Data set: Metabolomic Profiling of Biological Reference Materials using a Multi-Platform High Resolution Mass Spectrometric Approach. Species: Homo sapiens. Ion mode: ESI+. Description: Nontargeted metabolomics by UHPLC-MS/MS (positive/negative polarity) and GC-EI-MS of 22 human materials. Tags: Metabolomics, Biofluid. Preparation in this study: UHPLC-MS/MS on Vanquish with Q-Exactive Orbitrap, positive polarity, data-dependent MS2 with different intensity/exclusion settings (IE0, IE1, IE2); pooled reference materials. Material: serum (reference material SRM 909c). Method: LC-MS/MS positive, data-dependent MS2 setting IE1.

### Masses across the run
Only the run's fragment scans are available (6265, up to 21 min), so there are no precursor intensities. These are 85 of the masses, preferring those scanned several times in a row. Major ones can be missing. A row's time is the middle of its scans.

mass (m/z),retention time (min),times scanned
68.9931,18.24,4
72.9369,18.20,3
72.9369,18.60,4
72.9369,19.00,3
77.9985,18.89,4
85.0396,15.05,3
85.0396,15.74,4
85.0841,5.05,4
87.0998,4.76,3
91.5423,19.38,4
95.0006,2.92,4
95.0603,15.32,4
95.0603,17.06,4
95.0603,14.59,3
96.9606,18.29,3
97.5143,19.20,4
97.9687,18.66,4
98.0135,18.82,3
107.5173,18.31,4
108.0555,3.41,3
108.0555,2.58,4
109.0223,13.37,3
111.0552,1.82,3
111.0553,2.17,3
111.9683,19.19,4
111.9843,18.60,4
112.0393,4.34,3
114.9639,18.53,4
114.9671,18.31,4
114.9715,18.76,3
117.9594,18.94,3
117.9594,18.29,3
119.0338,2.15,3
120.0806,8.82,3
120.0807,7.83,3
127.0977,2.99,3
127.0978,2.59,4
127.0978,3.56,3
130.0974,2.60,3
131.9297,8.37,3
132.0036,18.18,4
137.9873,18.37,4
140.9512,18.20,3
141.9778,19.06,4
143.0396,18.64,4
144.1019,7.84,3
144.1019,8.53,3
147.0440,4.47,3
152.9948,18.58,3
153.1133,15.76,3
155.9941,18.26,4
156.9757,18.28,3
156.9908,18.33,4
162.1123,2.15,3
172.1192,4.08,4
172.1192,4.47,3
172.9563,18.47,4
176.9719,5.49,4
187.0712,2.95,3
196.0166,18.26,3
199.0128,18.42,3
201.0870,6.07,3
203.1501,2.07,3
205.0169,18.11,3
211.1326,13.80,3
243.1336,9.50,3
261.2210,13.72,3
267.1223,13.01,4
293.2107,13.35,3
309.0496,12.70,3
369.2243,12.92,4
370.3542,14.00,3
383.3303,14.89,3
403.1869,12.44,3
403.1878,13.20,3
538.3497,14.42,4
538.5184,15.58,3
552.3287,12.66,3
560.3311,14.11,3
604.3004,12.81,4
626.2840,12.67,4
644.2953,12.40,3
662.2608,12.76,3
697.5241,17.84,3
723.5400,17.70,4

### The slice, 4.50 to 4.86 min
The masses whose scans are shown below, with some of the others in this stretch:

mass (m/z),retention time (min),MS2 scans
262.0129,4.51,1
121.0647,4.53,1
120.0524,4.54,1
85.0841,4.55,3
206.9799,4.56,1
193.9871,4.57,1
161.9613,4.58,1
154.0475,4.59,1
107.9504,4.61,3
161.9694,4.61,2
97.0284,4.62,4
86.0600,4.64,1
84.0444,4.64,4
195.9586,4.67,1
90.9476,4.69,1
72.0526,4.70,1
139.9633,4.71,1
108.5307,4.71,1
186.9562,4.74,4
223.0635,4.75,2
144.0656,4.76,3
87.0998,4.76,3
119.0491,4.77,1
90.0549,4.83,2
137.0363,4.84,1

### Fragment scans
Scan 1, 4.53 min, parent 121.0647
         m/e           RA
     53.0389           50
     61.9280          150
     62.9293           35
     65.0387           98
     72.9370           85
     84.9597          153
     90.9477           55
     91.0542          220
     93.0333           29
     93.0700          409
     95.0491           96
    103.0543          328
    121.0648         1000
The ion is C8H9O+.
Peak formulas, by exact mass: 53.0389 C4H5+ (loss of C4H4O); 65.0387 C5H5+ (loss of C3H4O); 91.0542 C7H7+ (loss of CH2O); 93.0333 C6H5O+ (loss of C2H4); 93.0700 C7H9+ (loss of CO); 95.0491 C6H7O+ (loss of C2H2); 103.0543 C8H7+ (loss of H2O); 121.0648 precursor

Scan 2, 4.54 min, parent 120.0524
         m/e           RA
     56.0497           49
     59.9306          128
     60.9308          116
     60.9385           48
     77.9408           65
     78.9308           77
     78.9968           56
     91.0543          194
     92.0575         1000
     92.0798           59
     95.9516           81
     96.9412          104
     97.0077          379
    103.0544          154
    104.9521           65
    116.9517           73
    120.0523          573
The ion is C8H7O+. The selected precursor is its M+1 isotope peak.

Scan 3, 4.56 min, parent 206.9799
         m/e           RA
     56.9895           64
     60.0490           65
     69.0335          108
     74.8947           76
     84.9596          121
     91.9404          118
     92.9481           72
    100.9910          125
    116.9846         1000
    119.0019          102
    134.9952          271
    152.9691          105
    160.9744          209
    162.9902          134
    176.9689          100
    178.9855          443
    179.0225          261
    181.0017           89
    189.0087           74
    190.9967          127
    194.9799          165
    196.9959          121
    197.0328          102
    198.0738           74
Neutral losses: CO to 178.9855, CH2O to 176.9689, CO2 to 162.9902, CH2O2 to 160.9744. Formula: undetermined. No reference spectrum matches.

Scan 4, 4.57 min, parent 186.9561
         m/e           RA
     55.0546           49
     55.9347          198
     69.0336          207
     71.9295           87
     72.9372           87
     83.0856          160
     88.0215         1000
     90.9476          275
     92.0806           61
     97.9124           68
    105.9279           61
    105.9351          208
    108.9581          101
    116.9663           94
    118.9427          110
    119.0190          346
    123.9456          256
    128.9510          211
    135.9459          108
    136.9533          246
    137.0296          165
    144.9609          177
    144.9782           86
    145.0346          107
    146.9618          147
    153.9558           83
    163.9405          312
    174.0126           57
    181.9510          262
Reads as inorganic or metal-containing ion.

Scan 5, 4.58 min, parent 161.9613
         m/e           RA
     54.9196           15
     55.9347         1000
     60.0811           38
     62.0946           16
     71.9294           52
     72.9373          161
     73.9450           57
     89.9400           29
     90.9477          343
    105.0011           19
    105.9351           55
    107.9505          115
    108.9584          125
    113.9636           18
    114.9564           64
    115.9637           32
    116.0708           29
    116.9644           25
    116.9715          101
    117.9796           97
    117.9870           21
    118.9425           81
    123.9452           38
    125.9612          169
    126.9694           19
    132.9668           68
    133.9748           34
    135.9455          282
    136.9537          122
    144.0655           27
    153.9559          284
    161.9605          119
Reads as inorganic or metal-containing ion.

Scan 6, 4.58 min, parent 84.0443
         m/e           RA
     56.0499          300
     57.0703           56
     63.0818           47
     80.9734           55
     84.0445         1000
C4H6NO+; most likely C4H5NO as [M+H]+. No structure assigned.
Peak formulas, by exact mass: 56.0499 C3H6N+ (loss of CO); 84.0445 precursor

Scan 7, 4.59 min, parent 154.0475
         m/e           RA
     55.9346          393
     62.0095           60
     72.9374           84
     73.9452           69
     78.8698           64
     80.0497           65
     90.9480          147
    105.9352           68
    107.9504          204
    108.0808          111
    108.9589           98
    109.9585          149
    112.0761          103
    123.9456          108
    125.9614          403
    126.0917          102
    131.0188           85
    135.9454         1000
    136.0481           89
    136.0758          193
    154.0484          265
Best ion formula, uncertain: C5H9NNaO3+. This ion alone may not settle the call. Some main peaks are unassigned, so the spectrum may be mixed.

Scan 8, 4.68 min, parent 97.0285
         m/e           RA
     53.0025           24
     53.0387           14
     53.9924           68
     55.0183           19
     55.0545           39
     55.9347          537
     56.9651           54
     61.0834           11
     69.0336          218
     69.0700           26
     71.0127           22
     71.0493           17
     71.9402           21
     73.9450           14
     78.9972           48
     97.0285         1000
Best ion formula, uncertain: C5H5O2+.

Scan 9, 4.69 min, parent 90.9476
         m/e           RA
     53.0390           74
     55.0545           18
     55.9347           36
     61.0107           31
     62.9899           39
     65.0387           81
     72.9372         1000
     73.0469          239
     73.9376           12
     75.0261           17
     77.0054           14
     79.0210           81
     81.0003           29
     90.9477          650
Neutral losses: H2O to 72.9372. Formula: undetermined. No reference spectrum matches.

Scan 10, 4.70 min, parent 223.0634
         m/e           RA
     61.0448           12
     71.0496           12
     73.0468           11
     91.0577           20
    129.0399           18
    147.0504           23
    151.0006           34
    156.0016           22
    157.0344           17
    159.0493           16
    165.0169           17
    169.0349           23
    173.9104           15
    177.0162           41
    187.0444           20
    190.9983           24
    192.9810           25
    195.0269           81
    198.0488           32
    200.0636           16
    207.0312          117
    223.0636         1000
Reads as siloxane background ion. A better scan would help confirm this.

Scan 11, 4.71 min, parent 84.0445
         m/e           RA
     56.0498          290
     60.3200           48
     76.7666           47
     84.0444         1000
The ion is C4H6NO+. A better scan would help confirm this.
Peak formulas, by exact mass: 56.0498 C3H6N+ (loss of CO); 84.0444 precursor

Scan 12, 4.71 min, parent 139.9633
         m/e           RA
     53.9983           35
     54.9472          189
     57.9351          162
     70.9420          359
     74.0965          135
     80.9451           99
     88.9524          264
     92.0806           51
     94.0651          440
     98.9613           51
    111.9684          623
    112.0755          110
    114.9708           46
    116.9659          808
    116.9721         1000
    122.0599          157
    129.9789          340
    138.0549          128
Reads as inorganic or metal-containing ion.

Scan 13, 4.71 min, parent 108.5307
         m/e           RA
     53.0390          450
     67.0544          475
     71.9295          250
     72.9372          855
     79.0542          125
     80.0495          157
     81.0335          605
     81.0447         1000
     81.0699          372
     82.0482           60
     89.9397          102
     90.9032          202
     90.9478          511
Formula: undetermined. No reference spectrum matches.

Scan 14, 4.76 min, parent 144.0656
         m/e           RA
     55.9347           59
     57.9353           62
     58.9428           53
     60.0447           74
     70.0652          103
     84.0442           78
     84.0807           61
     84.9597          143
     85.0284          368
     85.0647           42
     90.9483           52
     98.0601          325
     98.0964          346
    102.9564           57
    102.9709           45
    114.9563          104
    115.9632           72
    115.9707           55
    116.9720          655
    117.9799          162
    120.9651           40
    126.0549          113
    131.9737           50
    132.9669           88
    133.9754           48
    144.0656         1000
The ion is C6H10NO3+.

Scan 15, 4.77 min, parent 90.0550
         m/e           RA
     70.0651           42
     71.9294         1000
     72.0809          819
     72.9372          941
Best ion formula, uncertain: C3H8NO2+. Some main peaks are unassigned, so the spectrum may be mixed.

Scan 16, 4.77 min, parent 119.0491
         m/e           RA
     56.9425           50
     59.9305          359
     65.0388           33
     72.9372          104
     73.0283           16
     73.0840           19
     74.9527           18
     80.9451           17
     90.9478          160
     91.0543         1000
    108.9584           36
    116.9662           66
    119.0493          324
The ion is C8H7O+.
Peak formulas, by exact mass: 91.0543 C7H7+ (loss of CO); 119.0493 precursor

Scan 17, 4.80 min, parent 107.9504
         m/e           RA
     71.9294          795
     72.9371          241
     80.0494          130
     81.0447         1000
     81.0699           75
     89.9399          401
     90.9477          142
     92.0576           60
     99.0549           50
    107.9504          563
Reads as inorganic or metal-containing ion.

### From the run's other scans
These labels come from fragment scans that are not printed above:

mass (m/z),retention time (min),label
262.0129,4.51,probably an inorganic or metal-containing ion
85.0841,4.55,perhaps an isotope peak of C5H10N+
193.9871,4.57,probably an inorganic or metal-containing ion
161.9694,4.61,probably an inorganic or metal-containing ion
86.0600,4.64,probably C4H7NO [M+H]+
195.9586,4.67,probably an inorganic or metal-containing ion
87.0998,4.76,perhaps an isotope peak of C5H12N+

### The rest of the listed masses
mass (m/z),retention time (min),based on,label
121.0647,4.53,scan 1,C8H9O+
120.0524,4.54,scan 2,perhaps an isotope peak of C8H7O+
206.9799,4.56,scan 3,not assigned
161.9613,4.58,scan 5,probably an inorganic or metal-containing ion
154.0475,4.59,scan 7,tentatively C5H9NNaO3+ (the spectrum may be mixed)
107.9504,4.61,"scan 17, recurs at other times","probably an inorganic or metal-containing ion (perhaps background, or a peak's tail)"
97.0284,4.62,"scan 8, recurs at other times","tentatively C5H5O2+ (perhaps background, or a peak's tail)"
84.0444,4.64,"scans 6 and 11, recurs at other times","probably C4H5NO [M+H]+ (perhaps background, or a peak's tail)"
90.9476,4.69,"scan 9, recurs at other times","not assigned (perhaps background, or a peak's tail)"
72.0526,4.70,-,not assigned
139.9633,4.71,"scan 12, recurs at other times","probably an inorganic or metal-containing ion (perhaps background, or a peak's tail)"
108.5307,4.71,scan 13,not assigned
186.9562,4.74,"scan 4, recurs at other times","probably an inorganic or metal-containing ion (perhaps background, or a peak's tail)"
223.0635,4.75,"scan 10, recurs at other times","probably a siloxane background ion (perhaps background, or a peak's tail)"
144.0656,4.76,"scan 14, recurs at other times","probably C6H10NO3+ (perhaps background, or a peak's tail)"
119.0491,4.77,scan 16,C8H7O+
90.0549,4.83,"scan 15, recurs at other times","tentatively C3H8NO2+ (the spectrum may be mixed) (perhaps background, or a peak's tail)"
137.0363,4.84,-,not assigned